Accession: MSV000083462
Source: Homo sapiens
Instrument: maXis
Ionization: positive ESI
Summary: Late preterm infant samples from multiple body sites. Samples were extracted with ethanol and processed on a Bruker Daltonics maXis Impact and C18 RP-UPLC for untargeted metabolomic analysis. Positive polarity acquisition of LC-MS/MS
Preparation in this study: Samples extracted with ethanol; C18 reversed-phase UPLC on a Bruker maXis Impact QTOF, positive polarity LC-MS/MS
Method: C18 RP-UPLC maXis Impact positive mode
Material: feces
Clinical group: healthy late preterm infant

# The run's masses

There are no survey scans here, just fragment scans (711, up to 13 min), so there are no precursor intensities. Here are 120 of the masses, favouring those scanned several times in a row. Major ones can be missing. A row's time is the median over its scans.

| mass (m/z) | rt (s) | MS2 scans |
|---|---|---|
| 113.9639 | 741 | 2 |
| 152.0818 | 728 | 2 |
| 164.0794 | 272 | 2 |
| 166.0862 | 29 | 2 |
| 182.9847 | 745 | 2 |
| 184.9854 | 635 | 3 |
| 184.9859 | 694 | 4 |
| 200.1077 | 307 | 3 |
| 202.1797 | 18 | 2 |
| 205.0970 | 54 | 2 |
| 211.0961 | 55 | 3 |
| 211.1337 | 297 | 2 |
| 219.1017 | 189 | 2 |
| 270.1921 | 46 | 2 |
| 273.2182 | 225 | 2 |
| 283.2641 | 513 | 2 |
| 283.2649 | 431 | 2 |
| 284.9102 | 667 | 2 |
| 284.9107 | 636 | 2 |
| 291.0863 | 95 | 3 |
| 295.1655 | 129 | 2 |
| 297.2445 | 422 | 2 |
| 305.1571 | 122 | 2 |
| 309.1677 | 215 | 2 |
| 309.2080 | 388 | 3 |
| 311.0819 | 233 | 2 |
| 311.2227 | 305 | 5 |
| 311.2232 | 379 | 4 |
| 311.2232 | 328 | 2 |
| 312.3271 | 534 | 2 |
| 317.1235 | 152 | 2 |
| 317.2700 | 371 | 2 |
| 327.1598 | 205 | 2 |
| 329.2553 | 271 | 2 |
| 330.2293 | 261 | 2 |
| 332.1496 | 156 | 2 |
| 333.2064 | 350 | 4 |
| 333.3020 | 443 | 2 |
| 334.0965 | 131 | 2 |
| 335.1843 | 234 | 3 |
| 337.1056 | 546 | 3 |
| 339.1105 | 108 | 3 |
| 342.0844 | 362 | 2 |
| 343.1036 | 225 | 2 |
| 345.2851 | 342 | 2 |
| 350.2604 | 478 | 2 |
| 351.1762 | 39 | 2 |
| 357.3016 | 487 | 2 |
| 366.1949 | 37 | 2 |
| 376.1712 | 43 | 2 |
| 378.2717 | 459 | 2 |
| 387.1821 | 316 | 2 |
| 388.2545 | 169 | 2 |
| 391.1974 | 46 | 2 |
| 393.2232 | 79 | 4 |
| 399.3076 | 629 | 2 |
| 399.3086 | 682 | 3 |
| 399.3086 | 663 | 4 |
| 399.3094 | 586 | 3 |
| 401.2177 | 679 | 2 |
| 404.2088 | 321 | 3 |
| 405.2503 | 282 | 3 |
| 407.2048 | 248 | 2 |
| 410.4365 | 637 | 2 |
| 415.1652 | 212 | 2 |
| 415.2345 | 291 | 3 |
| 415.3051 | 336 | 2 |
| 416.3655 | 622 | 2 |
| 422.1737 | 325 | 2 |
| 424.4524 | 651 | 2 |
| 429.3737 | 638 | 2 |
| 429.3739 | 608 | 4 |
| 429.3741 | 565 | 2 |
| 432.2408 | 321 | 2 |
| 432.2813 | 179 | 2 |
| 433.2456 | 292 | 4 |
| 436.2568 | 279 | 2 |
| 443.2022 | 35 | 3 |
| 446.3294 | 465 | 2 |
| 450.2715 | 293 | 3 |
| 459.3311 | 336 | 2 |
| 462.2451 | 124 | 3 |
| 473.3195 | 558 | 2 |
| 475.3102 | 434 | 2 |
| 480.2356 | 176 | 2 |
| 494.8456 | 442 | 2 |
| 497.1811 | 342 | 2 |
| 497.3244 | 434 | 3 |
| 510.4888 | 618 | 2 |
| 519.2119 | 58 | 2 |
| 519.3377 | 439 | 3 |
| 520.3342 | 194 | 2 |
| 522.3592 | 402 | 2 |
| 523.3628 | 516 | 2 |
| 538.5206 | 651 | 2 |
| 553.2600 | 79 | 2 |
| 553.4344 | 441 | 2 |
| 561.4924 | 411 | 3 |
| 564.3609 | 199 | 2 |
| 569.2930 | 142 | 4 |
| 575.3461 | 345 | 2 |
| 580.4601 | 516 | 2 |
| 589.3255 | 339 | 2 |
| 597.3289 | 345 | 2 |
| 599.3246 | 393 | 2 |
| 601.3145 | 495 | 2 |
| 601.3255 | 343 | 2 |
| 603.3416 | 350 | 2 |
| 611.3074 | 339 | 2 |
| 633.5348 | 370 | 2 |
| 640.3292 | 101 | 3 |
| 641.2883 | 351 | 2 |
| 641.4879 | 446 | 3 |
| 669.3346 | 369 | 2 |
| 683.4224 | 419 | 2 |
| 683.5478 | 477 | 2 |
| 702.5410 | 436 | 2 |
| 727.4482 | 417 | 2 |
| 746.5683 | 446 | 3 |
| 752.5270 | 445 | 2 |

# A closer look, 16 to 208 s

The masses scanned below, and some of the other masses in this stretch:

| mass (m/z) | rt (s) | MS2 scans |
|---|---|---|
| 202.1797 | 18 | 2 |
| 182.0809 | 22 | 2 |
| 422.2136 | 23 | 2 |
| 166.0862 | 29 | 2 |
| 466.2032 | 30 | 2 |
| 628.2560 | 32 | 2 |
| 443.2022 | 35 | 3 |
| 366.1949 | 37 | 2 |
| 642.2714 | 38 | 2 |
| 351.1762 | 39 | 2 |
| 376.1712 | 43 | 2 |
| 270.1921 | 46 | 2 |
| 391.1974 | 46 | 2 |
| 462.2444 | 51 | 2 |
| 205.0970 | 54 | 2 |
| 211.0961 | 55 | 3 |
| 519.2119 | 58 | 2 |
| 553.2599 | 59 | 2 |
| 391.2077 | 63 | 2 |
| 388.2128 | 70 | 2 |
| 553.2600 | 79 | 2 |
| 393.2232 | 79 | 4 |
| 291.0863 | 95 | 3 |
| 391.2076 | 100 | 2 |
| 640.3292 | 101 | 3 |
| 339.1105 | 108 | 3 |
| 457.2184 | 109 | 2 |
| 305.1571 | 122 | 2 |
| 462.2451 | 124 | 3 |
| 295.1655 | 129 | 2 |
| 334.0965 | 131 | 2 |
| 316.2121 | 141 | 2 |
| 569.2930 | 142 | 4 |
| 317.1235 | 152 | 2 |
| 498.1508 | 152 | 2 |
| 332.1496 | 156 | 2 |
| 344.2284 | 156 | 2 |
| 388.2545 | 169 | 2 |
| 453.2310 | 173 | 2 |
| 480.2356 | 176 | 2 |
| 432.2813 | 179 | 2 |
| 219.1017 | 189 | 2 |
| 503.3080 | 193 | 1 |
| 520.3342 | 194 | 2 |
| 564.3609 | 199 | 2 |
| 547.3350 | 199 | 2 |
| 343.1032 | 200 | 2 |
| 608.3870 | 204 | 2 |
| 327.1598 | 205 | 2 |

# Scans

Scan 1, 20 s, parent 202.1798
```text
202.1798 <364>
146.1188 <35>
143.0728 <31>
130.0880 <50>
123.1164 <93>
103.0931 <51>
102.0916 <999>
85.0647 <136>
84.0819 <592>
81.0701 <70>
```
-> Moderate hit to 4-Hydroxy-1-(2-hydroxyethyl)-2,2,6,6-tetramethylpiperidine, CC1(C)CC(O)CC(C)(C)N1CCO; C11H23NO2 as [M+H]+. The formula is firmer than the structure.
Fragment ions:
  m/z 81.0701 C6H9+
  m/z 84.0819 C5H10N+ loss of C6H14O2
  m/z 85.0647 C5H9O+ loss of C6H15NO
  m/z 102.0916 C5H12NO+ loss of C6H12O
  m/z 123.1164 C9H15+
  m/z 146.1188 C7H16NO2+ loss of C4H8
  m/z 202.1798 C11H24NO2+ precursor

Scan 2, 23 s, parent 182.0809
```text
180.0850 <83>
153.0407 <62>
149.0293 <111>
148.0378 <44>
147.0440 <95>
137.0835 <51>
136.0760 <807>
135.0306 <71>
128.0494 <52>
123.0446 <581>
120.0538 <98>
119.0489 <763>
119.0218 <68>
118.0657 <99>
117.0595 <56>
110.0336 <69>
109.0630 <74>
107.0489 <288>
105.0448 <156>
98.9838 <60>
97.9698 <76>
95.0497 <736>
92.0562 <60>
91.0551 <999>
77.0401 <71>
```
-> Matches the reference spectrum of Tyrosine. Formula C9H11NO3, ion [M+H]+, structure NC(Cc1ccc(O)cc1)C(=O)O. Class: Organic acids and derivatives / Carboxylic acids and derivatives.
Fragment ions:
  m/z 77.0401 C6H5+ phenyl
  m/z 91.0551 C7H7+ benzyl/tropylium
  m/z 95.0497 C6H7O+ (piece *c1ccc(O)cc1)
  m/z 107.0489 C7H7O+ hydroxybenzyl
  m/z 118.0657 C8H8N+ loss of CH2O2 + H2O
  m/z 119.0489 C8H7O+ loss of CH5NO2
  m/z 123.0446 C7H7O2+ loss of C2H5NO
  m/z 136.0760 C8H10NO+ tyrosine immonium
  m/z 147.0440 C9H7O2+ loss of H2O + NH3

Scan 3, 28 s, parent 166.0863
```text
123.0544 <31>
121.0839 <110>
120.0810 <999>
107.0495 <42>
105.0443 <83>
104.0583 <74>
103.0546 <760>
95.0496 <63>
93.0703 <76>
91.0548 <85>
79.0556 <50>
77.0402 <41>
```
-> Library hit: Phenylalanine; C9H11NO2; [M+H]+; NC(Cc1ccccc1)C(=O)O.
Fragment ions:
  m/z 79.0556 C6H7+ (piece *c1ccccc1)
  m/z 91.0548 C7H7+ benzyl/tropylium
  m/z 93.0703 C7H9+ (piece *Cc1ccccc1)
  m/z 95.0496 C6H7O+ loss of C3H5NO
  m/z 103.0546 C8H7+ loss of CH5NO2
  m/z 107.0495 C7H7O+ loss of C2H5NO
  m/z 120.0810 C8H10N+ phenylalanine immonium

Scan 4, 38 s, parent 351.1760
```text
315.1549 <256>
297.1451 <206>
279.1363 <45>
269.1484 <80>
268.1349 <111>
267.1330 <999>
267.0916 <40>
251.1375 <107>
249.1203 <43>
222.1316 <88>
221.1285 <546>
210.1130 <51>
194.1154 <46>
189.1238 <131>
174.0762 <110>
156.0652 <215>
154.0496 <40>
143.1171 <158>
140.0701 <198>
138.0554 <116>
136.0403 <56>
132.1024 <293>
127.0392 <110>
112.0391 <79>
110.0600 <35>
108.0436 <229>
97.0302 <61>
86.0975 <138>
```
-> Likely formula C14H26N2O8 ([M+H]+, ion C14H27N2O8+). Estimated probability 0.96. Likely class: Carboxylic acids and derivatives.
Fragment ions:
  m/z 86.0975 C5H12N+
  m/z 97.0302 C5H5O2+
  m/z 108.0436 C6H6NO+
  m/z 112.0391 C5H6NO2+
  m/z 127.0392 C6H7O3+
  m/z 132.1024 C6H14NO2+
  m/z 136.0403 C7H6NO2+
  m/z 138.0554 C7H8NO2+
  m/z 140.0701 C7H10NO2+
  m/z 143.1171 C7H15N2O+
  m/z 154.0496 C7H8NO3+
  m/z 156.0652 C7H10NO3+ loss of C7H17NO5
  m/z 174.0762 C7H12NO4+ loss of C7H15NO4
  m/z 189.1238 C8H17N2O3+ loss of C6H10O5
  m/z 210.1130 C11H16NO3+
  m/z 221.1285 C12H17N2O2+
  m/z 267.1330 C13H19N2O4+
  m/z 269.1484 C13H21N2O4+
  m/z 279.1363 C14H19N2O4+
  m/z 297.1451 C14H21N2O5+ loss of 3 H2O
  m/z 315.1549 C14H23N2O6+ loss of 2 H2O

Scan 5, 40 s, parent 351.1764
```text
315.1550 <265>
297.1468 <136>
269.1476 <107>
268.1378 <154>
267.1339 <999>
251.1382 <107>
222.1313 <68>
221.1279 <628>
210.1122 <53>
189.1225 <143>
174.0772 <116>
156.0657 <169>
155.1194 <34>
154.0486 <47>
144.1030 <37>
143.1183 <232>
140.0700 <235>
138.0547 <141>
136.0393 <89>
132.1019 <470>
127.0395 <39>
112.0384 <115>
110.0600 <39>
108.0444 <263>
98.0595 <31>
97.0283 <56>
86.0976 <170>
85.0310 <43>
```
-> Likely formula C14H26N2O8 ([M+H]+, ion C14H27N2O8+). Estimated probability 0.95. Likely class: Carboxylic acids and derivatives.
Fragment ions:
  m/z 86.0976 C5H12N+
  m/z 97.0283 C5H5O2+
  m/z 108.0444 C6H6NO+
  m/z 112.0384 C5H6NO2+
  m/z 132.1019 C6H14NO2+
  m/z 136.0393 C7H6NO2+
  m/z 138.0547 C7H8NO2+
  m/z 140.0700 C7H10NO2+
  m/z 143.1183 C7H15N2O+
  m/z 154.0486 C7H8NO3+
  m/z 156.0657 C7H10NO3+ loss of C7H17NO5
  m/z 174.0772 C7H12NO4+ loss of C7H15NO4
  m/z 189.1225 C8H17N2O3+ loss of C6H10O5
  m/z 210.1122 C11H16NO3+
  m/z 221.1279 C12H17N2O2+
  m/z 251.1382 C13H19N2O3+
  m/z 267.1339 C13H19N2O4+
  m/z 297.1468 C14H21N2O5+ loss of 3 H2O
  m/z 315.1550 C14H23N2O6+ loss of 2 H2O

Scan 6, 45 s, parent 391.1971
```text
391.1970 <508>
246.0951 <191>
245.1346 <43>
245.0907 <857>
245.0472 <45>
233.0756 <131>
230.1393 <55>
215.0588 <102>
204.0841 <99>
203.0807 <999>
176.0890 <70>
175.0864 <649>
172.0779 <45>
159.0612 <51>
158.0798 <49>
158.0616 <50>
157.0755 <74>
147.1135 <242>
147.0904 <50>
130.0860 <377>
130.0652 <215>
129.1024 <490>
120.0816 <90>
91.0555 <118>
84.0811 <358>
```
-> Likely formula C19H26N4O5 ([M+H]+, ion C19H27N4O5+). Estimated probability 0.97. Likely class: Carboxylic acids and derivatives.
Fragment ions:
  m/z 84.0811 C5H10N+
  m/z 91.0555 C7H7+
  m/z 120.0816 C8H10N+
  m/z 129.1024 C6H13N2O+
  m/z 130.0652 C9H8N+
  m/z 130.0860 C6H12NO2+
  m/z 147.0904 C9H11N2+
  m/z 147.1135 C6H15N2O2+
  m/z 157.0755 C10H9N2+
  m/z 158.0616 C10H8NO+
  m/z 172.0779 C11H10NO+
  m/z 175.0864 C10H11N2O+
  m/z 203.0807 C11H11N2O2+ loss of C8H16N2O3
  m/z 230.1393 C11H20NO4+ loss of C8H7N3O
  m/z 245.0472 C13H9O5+ loss of C6H18N4
  m/z 391.1970 C19H27N4O5+ precursor
Candidates for C19H26N4O5 [M+H]+, with the chance of each:
  NCCCCC(NC(=O)CC1NC(=O)C(Cc2ccccc2)NC1=O)C(=O)O (in silico) (0.19)
  not listed (0.81)

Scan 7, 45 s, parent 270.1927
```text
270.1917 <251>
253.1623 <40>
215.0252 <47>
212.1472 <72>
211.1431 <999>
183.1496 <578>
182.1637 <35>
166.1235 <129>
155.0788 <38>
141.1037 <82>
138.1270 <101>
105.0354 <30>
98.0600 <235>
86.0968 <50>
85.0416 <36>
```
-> Likely formula C12H23N5O2 ([M+H]+, ion C12H24N5O2+). Estimated probability 0.97. Likely class: Carboxylic acids and derivatives.
Fragment ions:
  m/z 86.0968 C5H12N+ loss of C7H12N4O2
  m/z 98.0600 C5H8NO+ loss of C7H16N4O
  m/z 138.1270 C9H16N+ loss of C3H8N4O2
  m/z 141.1037 C7H13N2O+ loss of C5H11N3O
  m/z 166.1235 C10H16NO+ loss of C2H8N4O
  m/z 183.1496 C10H19N2O+ loss of C2H5N3O
  m/z 270.1917 C12H24N5O2+ precursor
Candidates for C12H23N5O2 [M+H]+, with the chance of each:
  cyclo(L-Leu-Arg), CC(C)CC1NC(=O)C(CCCNC(=N)N)NC1=O (0.44)
  CCC(C)C1NC(=O)C(CCCNC(=N)N)NC1=O (in silico) (0.07)
  not listed (0.49)

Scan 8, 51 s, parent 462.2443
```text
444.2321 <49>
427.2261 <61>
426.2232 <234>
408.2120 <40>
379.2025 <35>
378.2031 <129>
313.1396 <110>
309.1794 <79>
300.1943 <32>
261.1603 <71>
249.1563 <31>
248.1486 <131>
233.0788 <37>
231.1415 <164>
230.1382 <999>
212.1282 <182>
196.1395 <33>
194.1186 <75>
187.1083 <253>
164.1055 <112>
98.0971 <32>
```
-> Likely formula C20H35N3O9 ([M+H]+, ion C20H36N3O9+). Estimated probability 0.96. Likely class: Carboxylic acids and derivatives.
Fragment ions:
  m/z 187.1083 C8H15N2O3+
  m/z 194.1186 C11H16NO2+
  m/z 212.1282 C11H18NO3+
  m/z 230.1382 C11H20NO4+
  m/z 248.1486 C11H22NO5+
  m/z 313.1396 C14H21N2O6+ loss of C6H15NO3
  m/z 378.2031 C19H28N3O5+
  m/z 426.2232 C20H32N3O7+ loss of 2 H2O
  m/z 444.2321 C20H34N3O8+ loss of H2O
Candidates for C20H35N3O9 [M+H]+, with the chance of each:
  CCC(C)C(NCC(=O)C(O)C(O)C(O)CO)C(=O)N1CCCC1C(=O)NC(C)C(=O)O (in silico) (0.09)
  CC(C)CC(NCC(=O)C(O)C(O)C(O)CO)C(=O)N1CCCC1C(=O)NC(C)C(=O)O (in silico) (0.09)
  not listed (0.82)

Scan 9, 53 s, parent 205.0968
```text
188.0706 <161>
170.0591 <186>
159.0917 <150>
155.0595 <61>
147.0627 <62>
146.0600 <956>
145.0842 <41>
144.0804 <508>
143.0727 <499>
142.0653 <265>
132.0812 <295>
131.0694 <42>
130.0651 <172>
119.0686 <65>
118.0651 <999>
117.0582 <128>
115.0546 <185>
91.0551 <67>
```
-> C11H12N2O2, seen as [M+H]+. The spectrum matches Tryptophan, NC(Cc1c[nH]c2ccccc12)C(=O)O (MSI level 2). Class: Organoheterocyclic compounds > Indoles and derivatives.
Fragment ions:
  m/z 91.0551 C7H7+ loss of C4H6N2O2
  m/z 115.0546 C9H7+ loss of C2H6N2O2
  m/z 118.0651 C8H8N+ (piece *c1c[nH]c2ccccc12)
  m/z 130.0651 C9H8N+ indolylmethyl (quinolinium)
  m/z 132.0812 C9H10N+ (piece *Cc1c[nH]c2ccccc12)
  m/z 142.0653 C10H8N+ loss of CH5NO2
  m/z 144.0804 C10H10N+ loss of CH3NO2
  m/z 146.0600 C9H8NO+ loss of C2H5NO
  m/z 159.0917 C10H11N2+ tryptophan immonium
  m/z 170.0591 C11H8NO+ loss of H2O + NH3
  m/z 188.0706 C11H10NO2+ loss of NH3

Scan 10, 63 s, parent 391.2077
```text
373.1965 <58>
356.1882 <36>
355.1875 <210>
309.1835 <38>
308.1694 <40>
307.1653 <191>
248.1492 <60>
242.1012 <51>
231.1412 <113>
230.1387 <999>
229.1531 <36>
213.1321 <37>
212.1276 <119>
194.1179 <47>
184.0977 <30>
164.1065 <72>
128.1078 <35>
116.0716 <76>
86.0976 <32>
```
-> Likely formula C17H30N2O8 ([M+H]+, ion C17H31N2O8+). Estimated probability 0.94. Likely class: Carboxylic acids and derivatives.
Fragment ions:
  m/z 116.0716 C5H10NO2+
  m/z 164.1065 C10H14NO+
  m/z 194.1179 C11H16NO2+ loss of C6H15NO6
  m/z 212.1276 C11H18NO3+ loss of C6H13NO5
  m/z 230.1387 C11H20NO4+ loss of C6H11NO4
  m/z 242.1012 C11H16NO5+ loss of C6H15NO3
  m/z 248.1492 C11H22NO5+ loss of C6H9NO3
  m/z 307.1653 C16H23N2O4+
  m/z 355.1875 C17H27N2O6+ loss of 2 H2O
  m/z 373.1965 C17H29N2O7+ loss of H2O
Candidates for C17H30N2O8 [M+H]+, with the chance of each:
  CC(C)CC(NCC(=O)C(O)C(O)C(O)CO)C(=O)N1CCCC1C(=O)O (in silico) (0.17)
  CCC(C)C(NCC(=O)C(O)C(O)C(O)CO)C(=O)N1CCCC1C(=O)O (in silico) (0.03)
  not listed (0.80)

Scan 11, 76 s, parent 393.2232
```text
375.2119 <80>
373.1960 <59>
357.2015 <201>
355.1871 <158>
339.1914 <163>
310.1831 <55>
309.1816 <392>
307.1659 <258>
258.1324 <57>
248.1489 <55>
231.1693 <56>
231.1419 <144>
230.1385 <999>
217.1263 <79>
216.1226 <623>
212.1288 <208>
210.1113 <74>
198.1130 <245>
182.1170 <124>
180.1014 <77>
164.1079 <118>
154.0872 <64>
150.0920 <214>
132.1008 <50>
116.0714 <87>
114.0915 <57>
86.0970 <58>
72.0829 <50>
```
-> Likely formula C17H32N2O8 ([M+H]+, ion C17H33N2O8+). Estimated probability 0.96. Likely class: Carboxylic acids and derivatives.
Fragment ions:
  m/z 86.0970 C5H12N+
  m/z 114.0915 C6H12NO+
  m/z 116.0714 C5H10NO2+
  m/z 132.1008 C6H14NO2+
  m/z 150.0920 C9H12NO+
  m/z 154.0872 C8H12NO2+
  m/z 164.1079 C10H14NO+
  m/z 180.1014 C10H14NO2+
  m/z 182.1170 C10H16NO2+
  m/z 198.1130 C10H16NO3+ loss of C7H17NO5
  m/z 210.1113 C11H16NO3+
  m/z 212.1288 C11H18NO3+ loss of C6H15NO5
  m/z 216.1226 C10H18NO4+ loss of C7H15NO4
  m/z 230.1385 C11H20NO4+ loss of C6H13NO4
  m/z 231.1693 C11H23N2O3+ loss of C6H10O5
  m/z 248.1489 C11H22NO5+ loss of C6H11NO3
  m/z 258.1324 C12H20NO5+ loss of C5H13NO3
  m/z 307.1659 C16H23N2O4+
  m/z 309.1816 C16H25N2O4+
  m/z 339.1914 C17H27N2O5+ loss of 3 H2O
  m/z 357.2015 C17H29N2O6+ loss of 2 H2O
  m/z 375.2119 C17H31N2O7+ loss of H2O

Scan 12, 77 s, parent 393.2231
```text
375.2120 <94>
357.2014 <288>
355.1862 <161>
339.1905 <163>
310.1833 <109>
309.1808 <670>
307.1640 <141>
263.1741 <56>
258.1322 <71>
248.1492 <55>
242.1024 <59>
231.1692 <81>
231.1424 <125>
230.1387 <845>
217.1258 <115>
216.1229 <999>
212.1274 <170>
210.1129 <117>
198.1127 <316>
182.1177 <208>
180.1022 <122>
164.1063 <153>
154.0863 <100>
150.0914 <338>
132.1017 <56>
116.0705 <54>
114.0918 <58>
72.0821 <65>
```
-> Likely formula C17H32N2O8 ([M+H]+, ion C17H33N2O8+). Estimated probability 0.98. Likely class: Carboxylic acids and derivatives.
Fragment ions:
  m/z 72.0821 C4H10N+
  m/z 114.0918 C6H12NO+
  m/z 116.0705 C5H10NO2+
  m/z 132.1017 C6H14NO2+
  m/z 150.0914 C9H12NO+
  m/z 154.0863 C8H12NO2+
  m/z 164.1063 C10H14NO+
  m/z 180.1022 C10H14NO2+
  m/z 182.1177 C10H16NO2+
  m/z 198.1127 C10H16NO3+ loss of C7H17NO5
  m/z 210.1129 C11H16NO3+
  m/z 212.1274 C11H18NO3+ loss of C6H15NO5
  m/z 216.1229 C10H18NO4+ loss of C7H15NO4
  m/z 230.1387 C11H20NO4+ loss of C6H13NO4
  m/z 231.1692 C11H23N2O3+ loss of C6H10O5
  m/z 248.1492 C11H22NO5+ loss of C6H11NO3
  m/z 258.1322 C12H20NO5+ loss of C5H13NO3
  m/z 263.1741 C15H23N2O2+
  m/z 307.1640 C16H23N2O4+
  m/z 309.1808 C16H25N2O4+
  m/z 339.1905 C17H27N2O5+ loss of 3 H2O
  m/z 357.2014 C17H29N2O6+ loss of 2 H2O
  m/z 375.2120 C17H31N2O7+ loss of H2O

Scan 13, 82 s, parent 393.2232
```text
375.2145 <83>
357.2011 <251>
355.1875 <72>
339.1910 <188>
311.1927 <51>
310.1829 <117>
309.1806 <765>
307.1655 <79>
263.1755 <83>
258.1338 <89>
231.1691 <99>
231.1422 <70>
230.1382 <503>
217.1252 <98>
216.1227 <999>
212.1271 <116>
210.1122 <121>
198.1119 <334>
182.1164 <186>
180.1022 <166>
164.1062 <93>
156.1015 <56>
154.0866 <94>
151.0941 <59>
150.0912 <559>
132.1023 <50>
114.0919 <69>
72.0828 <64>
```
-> Likely formula C17H32N2O8 ([M+H]+, ion C17H33N2O8+). Estimated probability 0.98. Likely class: Carboxylic acids and derivatives.
Fragment ions:
  m/z 72.0828 C4H10N+
  m/z 114.0919 C6H12NO+
  m/z 132.1023 C6H14NO2+
  m/z 150.0912 C9H12NO+
  m/z 154.0866 C8H12NO2+
  m/z 156.1015 C8H14NO2+
  m/z 164.1062 C10H14NO+
  m/z 180.1022 C10H14NO2+
  m/z 182.1164 C10H16NO2+
  m/z 198.1119 C10H16NO3+ loss of C7H17NO5
  m/z 210.1122 C11H16NO3+
  m/z 212.1271 C11H18NO3+ loss of C6H15NO5
  m/z 216.1227 C10H18NO4+ loss of C7H15NO4
  m/z 230.1382 C11H20NO4+ loss of C6H13NO4
  m/z 231.1691 C11H23N2O3+ loss of C6H10O5
  m/z 258.1338 C12H20NO5+ loss of C5H13NO3
  m/z 263.1755 C15H23N2O2+
  m/z 307.1655 C16H23N2O4+
  m/z 309.1806 C16H25N2O4+
  m/z 339.1910 C17H27N2O5+ loss of 3 H2O
  m/z 357.2011 C17H29N2O6+ loss of 2 H2O
  m/z 375.2145 C17H31N2O7+ loss of H2O

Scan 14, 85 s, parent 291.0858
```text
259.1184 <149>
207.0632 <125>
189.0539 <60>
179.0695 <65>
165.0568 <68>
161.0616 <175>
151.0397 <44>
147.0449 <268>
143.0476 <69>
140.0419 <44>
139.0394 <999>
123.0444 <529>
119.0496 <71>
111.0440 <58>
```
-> epicatechin, C15H14O6, [M+H]+, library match (level 2). SMILES Oc1cc(O)c2c(c1)OC(c1ccc(O)c(O)c1)C(O)C2 The isomer 3`,4,4`,5,7-Pentahydroxyflavan (Oc1cc(O)c2c(c1)OC(c1ccc(O)c(O)c1)CC2O) fits about as well.
Fragment ions:
  m/z 111.0440 C6H7O2+ loss of C9H8O4
  m/z 119.0496 C8H7O+ loss of C7H8O5
  m/z 123.0444 C7H7O2+ loss of C8H8O4
  m/z 139.0394 C7H7O3+ loss of C8H8O3
  m/z 147.0449 C9H7O2+ loss of C6H8O4
  m/z 151.0397 C8H7O3+ loss of C7H8O3
  m/z 161.0616 C10H9O2+ loss of C5H6O4
  m/z 165.0568 C9H9O3+ loss of C6H6O3
  m/z 179.0695 C10H11O3+ loss of C5H4O3
  m/z 189.0539 C11H9O3+ loss of C4H6O3

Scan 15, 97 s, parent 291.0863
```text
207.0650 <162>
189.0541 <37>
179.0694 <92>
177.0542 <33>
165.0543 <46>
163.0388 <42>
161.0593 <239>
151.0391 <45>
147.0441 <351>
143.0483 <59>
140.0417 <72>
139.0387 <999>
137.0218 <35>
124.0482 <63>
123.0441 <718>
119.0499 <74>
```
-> Neutral formula C15H14O6 ([M+H]+); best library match epicatechin, SMILES Oc1cc(O)c2c(c1)OC(c1ccc(O)c(O)c1)C(O)C2. The isomer 3`,4,4`,5,7-Pentahydroxyflavan (Oc1cc(O)c2c(c1)OC(c1ccc(O)c(O)c1)CC2O) fits about as well.
Fragment ions:
  m/z 119.0499 C8H7O+ loss of C7H8O5
  m/z 123.0441 C7H7O2+ loss of C8H8O4
  m/z 137.0218 C7H5O3+ loss of C8H10O3
  m/z 139.0387 C7H7O3+ loss of C8H8O3
  m/z 143.0483 C10H7O+ loss of C5H8O5
  m/z 147.0441 C9H7O2+ loss of C6H8O4
  m/z 151.0391 C8H7O3+ loss of C7H8O3
  m/z 161.0593 C10H9O2+ loss of C5H6O4
  m/z 163.0388 C9H7O3+ loss of C6H8O3
  m/z 165.0543 C9H9O3+ loss of C6H6O3
  m/z 177.0542 C10H9O3+ loss of C5H6O3
  m/z 179.0694 C10H11O3+ loss of C5H4O3
  m/z 189.0541 C11H9O3+ loss of C4H6O3
  m/z 207.0650 C11H11O4+ loss of C4H4O2

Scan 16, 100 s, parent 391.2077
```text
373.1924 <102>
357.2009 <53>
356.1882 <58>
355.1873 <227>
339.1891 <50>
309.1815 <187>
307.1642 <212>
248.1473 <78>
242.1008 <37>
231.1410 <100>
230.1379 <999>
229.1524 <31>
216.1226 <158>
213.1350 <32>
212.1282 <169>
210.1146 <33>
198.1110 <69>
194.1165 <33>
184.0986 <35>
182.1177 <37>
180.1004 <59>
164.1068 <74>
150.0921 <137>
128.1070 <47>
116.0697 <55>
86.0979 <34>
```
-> Likely formula C17H30N2O8 ([M+H]+, ion C17H31N2O8+). Estimated probability 0.97. Likely class: Carboxylic acids and derivatives.
Fragment ions:
  m/z 116.0697 C5H10NO2+
  m/z 128.1070 C7H14NO+
  m/z 150.0921 C9H12NO+
  m/z 164.1068 C10H14NO+
  m/z 198.1110 C10H16NO3+ loss of C7H15NO5
  m/z 212.1282 C11H18NO3+ loss of C6H13NO5
  m/z 216.1226 C10H18NO4+ loss of C7H13NO4
  m/z 230.1379 C11H20NO4+ loss of C6H11NO4
  m/z 248.1473 C11H22NO5+ loss of C6H9NO3
  m/z 307.1642 C16H23N2O4+
  m/z 309.1815 C16H25N2O4+
  m/z 355.1873 C17H27N2O6+ loss of 2 H2O
Candidates for C17H30N2O8 [M+H]+, with the chance of each:
  CC(C)CC(NCC(=O)C(O)C(O)C(O)CO)C(=O)N1CCCC1C(=O)O (in silico) (0.12)
  CCC(C)C(NCC(=O)C(O)C(O)C(O)CO)C(=O)N1CCCC1C(=O)O (in silico) (0.04)
  not listed (0.84)

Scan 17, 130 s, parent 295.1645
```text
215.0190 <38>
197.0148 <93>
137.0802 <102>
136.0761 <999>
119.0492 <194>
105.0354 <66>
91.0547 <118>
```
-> H-Tyr-Leu-OH, CC(C)CC(NC(=O)C(N)Cc1ccc(O)cc1)C(=O)O or a close isomer (C15H22N2O4, [M+H]+). Estimated probability 0.94.
Fragment ions:
  m/z 91.0547 C7H7+
  m/z 105.0354 C7H5O+ loss of C8H18N2O3
  m/z 119.0492 C8H7O+ loss of C7H16N2O3
  m/z 136.0761 C8H10NO+ loss of C7H13NO3
Candidates for C15H22N2O4 [M+H]+, with the chance of each:
  H-Tyr-Leu-OH, CC(C)CC(NC(=O)C(N)Cc1ccc(O)cc1)C(=O)O (0.40)
  H-Tyr-Ile-OH, CCC(C)C(NC(=O)C(N)Cc1ccc(O)cc1)C(=O)O (0.09)
  not listed (0.51)

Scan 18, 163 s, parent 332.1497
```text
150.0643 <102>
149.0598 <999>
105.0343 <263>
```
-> [M+NH4]+ of C18H18O5: Diethylene glycol dibenzoate, O=C(OCCOCCOC(=O)c1ccccc1)c1ccccc1. Estimated probability 0.97. Likely class: Benzene and substituted derivatives.
Fragment ions:
  m/z 105.0343 C7H5O+ benzoyl
  m/z 149.0598 C9H9O2+ (piece *CCOC(=O)c1ccccc1)
Candidates for C18H18O5 [M+NH4]+, with the chance of each:
  Diethylene glycol dibenzoate, O=C(OCCOCCOC(=O)c1ccccc1)c1ccccc1 (0.97)
  not listed (0.03)

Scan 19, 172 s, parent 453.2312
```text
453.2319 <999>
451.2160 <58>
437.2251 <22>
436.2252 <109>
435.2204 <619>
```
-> Likely formula C19H34N4O7 ([M+Na]+, ion C19H34N4NaO7+). Another ion of the same compound would help confirm this. Estimated probability 0.91.
Fragment ions:
  m/z 435.2204 C19H32N4NaO6+ loss of H2O
  m/z 453.2319 C19H34N4NaO7+ precursor

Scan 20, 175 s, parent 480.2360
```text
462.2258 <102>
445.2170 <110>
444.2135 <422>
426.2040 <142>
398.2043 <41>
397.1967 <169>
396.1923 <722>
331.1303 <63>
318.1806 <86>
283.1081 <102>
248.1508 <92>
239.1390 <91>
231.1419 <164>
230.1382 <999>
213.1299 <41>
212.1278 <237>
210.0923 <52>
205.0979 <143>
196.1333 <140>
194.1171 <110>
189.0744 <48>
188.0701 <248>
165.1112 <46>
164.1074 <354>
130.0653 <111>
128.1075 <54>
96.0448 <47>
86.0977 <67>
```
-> Likely formula C23H33N3O8 ([M+H]+, ion C23H34N3O8+). Estimated probability 0.94. Likely class: Carboxylic acids and derivatives.
Fragment ions:
  m/z 86.0977 C5H12N+
  m/z 96.0448 C5H6NO+
  m/z 128.1075 C7H14NO+
  m/z 130.0653 C9H8N+
  m/z 164.1074 C10H14NO+
  m/z 188.0701 C11H10NO2+
  m/z 194.1171 C11H16NO2+
  m/z 196.1333 C11H18NO2+
  m/z 205.0979 C11H13N2O2+
  m/z 210.0923 C14H12NO+
  m/z 212.1278 C11H18NO3+
  m/z 230.1382 C11H20NO4+
  m/z 239.1390 C12H19N2O3+
  m/z 248.1508 C11H22NO5+
  m/z 318.1806 C17H24N3O3+ loss of C6H10O5
  m/z 396.1923 C22H26N3O4+
  m/z 426.2040 C23H28N3O5+ loss of 3 H2O
  m/z 444.2135 C23H30N3O6+ loss of 2 H2O
  m/z 462.2258 C23H32N3O7+ loss of H2O
Candidates for C23H33N3O8 [M+H]+, with the chance of each:
  CC(C)CC(NCC(=O)C(O)C(O)C(O)CO)C(=O)NC(Cc1c[nH]c2ccccc12)C(=O)O (in silico) (0.15)
  CCC(C)C(NCC(=O)C(O)C(O)C(O)CO)C(=O)NC(Cc1c[nH]c2ccccc12)C(=O)O (in silico) (0.04)
  not listed (0.81)

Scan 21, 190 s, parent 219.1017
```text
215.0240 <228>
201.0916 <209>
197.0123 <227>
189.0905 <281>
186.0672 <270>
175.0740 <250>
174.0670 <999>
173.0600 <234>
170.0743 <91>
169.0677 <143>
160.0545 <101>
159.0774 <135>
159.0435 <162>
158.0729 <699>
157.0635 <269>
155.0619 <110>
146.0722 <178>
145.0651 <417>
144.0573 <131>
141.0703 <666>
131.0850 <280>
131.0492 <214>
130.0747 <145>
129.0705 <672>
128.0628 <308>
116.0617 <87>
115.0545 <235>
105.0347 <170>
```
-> The ion is C13H15O3+. Estimated probability 1.00.
Fragment ions:
  m/z 105.0347 C7H5O+ loss of C6H10O2
  m/z 115.0545 C9H7+ loss of C4H8O3
  m/z 129.0705 C10H9+ loss of C3H6O3
  m/z 131.0492 C9H7O+ loss of C4H8O2
  m/z 131.0850 C10H11+ loss of C3H4O3
  m/z 141.0703 C11H9+ loss of C2H6O3
  m/z 145.0651 C10H9O+ loss of C3H6O2
  m/z 157.0635 C11H9O+ loss of C2H6O2
  m/z 159.0435 C10H7O2+ loss of C3H8O
  m/z 173.0600 C11H9O2+ loss of C2H6O
  m/z 175.0740 C11H11O2+ loss of C2H4O
  m/z 189.0905 C12H13O2+ loss of CH2O
  m/z 201.0916 C13H13O2+ loss of H2O
Candidates for C13H16O4 [M+H-H2O]+, with the chance of each:
  COc1cc(C2OCC3COCC32)ccc1O (0.23)
  COc1ccc(C2OCC3COCC32)cc1O (0.09)
  COc1cc(C23COCC2COC3)ccc1O (0.04)
  not listed (0.64)

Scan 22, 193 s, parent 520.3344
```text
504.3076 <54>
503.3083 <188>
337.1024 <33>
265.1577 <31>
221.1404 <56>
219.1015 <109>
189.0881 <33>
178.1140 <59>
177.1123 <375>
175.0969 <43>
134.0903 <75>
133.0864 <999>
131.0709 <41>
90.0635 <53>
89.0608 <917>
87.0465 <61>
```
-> [M+NH4]+ of C22H46O12: undecaethylene glycol, OCCOCCOCCOCCOCCOCCOCCOCCOCCOCCOCCO. Estimated probability 0.93. Likely class: Organooxygen compounds.
Fragment ions:
  m/z 89.0608 C4H9O2+ (piece *CCOCCO)
  m/z 131.0709 C6H11O3+
  m/z 133.0864 C6H13O3+ (piece *CCOCCOCCO)
  m/z 175.0969 C8H15O4+
  m/z 177.1123 C8H17O4+ (piece *CCOCCOCCOCCO)
  m/z 219.1015 C13H15O3+
  m/z 221.1404 C10H21O5+ (piece *CCOCCOCCOCCOCCO)
  m/z 503.3083 C22H47O12+ loss of NH3
  m/z 504.3076 C21H46NO12+ loss of CH4
Candidates for C22H46O12 [M+NH4]+, with the chance of each:
  undecaethylene glycol, OCCOCCOCCOCCOCCOCCOCCOCCOCCOCCOCCO (0.93)
  not listed (0.07)

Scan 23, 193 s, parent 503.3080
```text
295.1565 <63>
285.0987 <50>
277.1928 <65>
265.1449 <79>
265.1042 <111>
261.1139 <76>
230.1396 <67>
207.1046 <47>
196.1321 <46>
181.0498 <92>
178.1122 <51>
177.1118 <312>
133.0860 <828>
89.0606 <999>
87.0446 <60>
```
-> Elutes with scan 22, and the two masses fit one molecule, C22H46O12, as [M+NH4]+ there and [M+H]+ here. That would make the ion C22H47O12+.
Fragment ions:
  m/z 87.0446 C4H7O2+
  m/z 89.0606 C4H9O2+
  m/z 133.0860 C6H13O3+
  m/z 177.1118 C8H17O4+
  m/z 181.0498 C9H9O4+
  m/z 207.1046 C12H15O3+
  m/z 261.1139 C15H17O4+
  m/z 265.1449 C15H21O4+

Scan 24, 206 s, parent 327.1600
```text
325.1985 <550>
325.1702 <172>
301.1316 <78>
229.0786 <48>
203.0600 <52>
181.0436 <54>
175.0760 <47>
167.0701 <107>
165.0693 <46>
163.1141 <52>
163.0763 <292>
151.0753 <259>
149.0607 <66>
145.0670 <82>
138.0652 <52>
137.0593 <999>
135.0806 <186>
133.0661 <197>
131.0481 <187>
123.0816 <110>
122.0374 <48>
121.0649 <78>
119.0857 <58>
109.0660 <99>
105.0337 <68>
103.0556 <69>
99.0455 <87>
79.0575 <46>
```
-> The ion is C20H23O4+. Estimated probability 1.00.
Fragment ions:
  m/z 99.0455 C5H7O2+
  m/z 103.0556 C8H7+
  m/z 105.0337 C7H5O+
  m/z 109.0660 C7H9O+
  m/z 119.0857 C9H11+
  m/z 121.0649 C8H9O+
  m/z 123.0816 C8H11O+
  m/z 131.0481 C9H7O+ loss of C11H16O3
  m/z 133.0661 C9H9O+ loss of C11H14O3
  m/z 135.0806 C9H11O+ loss of C11H12O3
  m/z 137.0593 C8H9O2+ loss of C12H14O2
  m/z 145.0670 C10H9O+ loss of C10H14O3
  m/z 149.0607 C9H9O2+ loss of C11H14O2
  m/z 151.0753 C9H11O2+ loss of C11H12O2
  m/z 163.0763 C10H11O2+ loss of C10H12O2
  m/z 163.1141 C11H15O+ loss of C9H8O3
  m/z 165.0693 C13H9+ loss of C7H14O4
  m/z 167.0701 C9H11O3+ loss of C11H12O
  m/z 175.0760 C11H11O2+ loss of C9H12O2
Candidates, with the chance of each:
  Secoisolariciresinol, COc1cc(CC(CO)C(CO)Cc2ccc(O)c(OC)c2)ccc1O as [M+H-2H2O]+ (0.18)
  CC=Cc1cc(OC)c2c(c1)C(C)C(c1ccc(O)c(OC)c1)O2 as [M+H]+ (0.07)
  not listed (0.75)

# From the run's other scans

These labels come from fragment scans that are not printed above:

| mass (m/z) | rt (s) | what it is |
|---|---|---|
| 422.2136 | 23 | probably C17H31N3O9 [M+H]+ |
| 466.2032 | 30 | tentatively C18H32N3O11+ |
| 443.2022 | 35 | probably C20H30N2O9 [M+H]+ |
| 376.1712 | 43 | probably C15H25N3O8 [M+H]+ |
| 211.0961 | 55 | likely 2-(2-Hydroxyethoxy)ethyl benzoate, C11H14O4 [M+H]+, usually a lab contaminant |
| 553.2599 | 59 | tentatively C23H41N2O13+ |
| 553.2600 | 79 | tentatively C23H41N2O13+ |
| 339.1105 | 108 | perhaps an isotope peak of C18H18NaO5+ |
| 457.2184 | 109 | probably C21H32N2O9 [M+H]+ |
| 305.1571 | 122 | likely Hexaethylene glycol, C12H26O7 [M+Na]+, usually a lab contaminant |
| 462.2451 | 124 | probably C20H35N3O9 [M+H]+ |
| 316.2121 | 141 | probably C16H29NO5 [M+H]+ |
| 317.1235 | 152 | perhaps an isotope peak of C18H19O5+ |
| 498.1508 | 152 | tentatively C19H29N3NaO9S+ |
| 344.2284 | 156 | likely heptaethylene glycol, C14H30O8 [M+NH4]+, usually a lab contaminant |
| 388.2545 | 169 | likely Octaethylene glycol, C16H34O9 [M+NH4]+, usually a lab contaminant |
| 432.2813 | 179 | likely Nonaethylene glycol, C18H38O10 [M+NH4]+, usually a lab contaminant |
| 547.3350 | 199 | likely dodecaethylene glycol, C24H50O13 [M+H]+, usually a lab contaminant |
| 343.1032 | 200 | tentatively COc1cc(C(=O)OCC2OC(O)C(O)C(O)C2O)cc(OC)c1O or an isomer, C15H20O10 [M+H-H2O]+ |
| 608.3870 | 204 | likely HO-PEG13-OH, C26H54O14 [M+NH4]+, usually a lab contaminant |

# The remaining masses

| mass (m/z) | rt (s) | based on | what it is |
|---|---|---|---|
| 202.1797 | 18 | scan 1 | tentatively 4-Hydroxy-1-(2-hydroxyethyl)-2,2,6,6-tetramethylpiperidine or an isomer, C11H23NO2 [M+H]+, usually a lab contaminant |
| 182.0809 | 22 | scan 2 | putatively Tyrosine, C9H11NO3 [M+H]+ |
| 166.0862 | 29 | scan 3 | putatively Phenylalanine, C9H11NO2 [M+H]+ |
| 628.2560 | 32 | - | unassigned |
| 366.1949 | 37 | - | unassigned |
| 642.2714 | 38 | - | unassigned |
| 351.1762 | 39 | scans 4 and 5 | probably C14H26N2O8 [M+H]+ |
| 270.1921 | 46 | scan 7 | probably C12H23N5O2 [M+H]+ |
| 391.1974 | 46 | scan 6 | probably C19H26N4O5 [M+H]+ |
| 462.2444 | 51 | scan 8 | probably C20H35N3O9 [M+H]+ |
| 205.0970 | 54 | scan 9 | putatively Tryptophan, C11H12N2O2 [M+H]+ |
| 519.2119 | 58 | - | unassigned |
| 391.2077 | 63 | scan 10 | probably C17H30N2O8 [M+H]+ |
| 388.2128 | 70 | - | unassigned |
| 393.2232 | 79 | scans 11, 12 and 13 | probably C17H32N2O8 [M+H]+ |
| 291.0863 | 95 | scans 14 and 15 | putatively epicatechin or an isomer, C15H14O6 [M+H]+ |
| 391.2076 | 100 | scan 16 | probably C17H30N2O8 [M+H]+ |
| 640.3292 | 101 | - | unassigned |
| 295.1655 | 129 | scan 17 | H-Tyr-Leu-OH or an isomer, C15H22N2O4 [M+H]+ |
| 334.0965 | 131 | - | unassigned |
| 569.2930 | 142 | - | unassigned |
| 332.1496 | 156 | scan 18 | Diethylene glycol dibenzoate, C18H18O5 [M+NH4]+, usually a lab contaminant |
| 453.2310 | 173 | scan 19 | probably C19H34N4O7 [M+Na]+ |
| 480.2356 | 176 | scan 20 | probably C23H33N3O8 [M+H]+ |
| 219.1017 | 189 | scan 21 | C13H15O3+ |
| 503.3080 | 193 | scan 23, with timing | probably [M+H]+ of the molecule that gives 520.3342 (undecaethylene glycol), usually a lab contaminant |
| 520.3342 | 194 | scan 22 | undecaethylene glycol, C22H46O12 [M+NH4]+, usually a lab contaminant |
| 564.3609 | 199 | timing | probably [M+NH4]+ of the molecule that gives 547.3350 (likely dodecaethylene glycol), usually a lab contaminant |
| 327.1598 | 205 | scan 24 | C20H23O4+ |

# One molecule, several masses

- At 194 s, 2 masses probably come from one molecule, undecaethylene glycol (C22H46O12), usually a lab contaminant: 520.3342 [M+NH4]+ and 503.3080 [M+H]+.
- At 199 s, 2 masses probably come from one molecule, likely dodecaethylene glycol (C24H50O13), usually a lab contaminant: 547.3350 [M+H]+ and 564.3609 [M+NH4]+.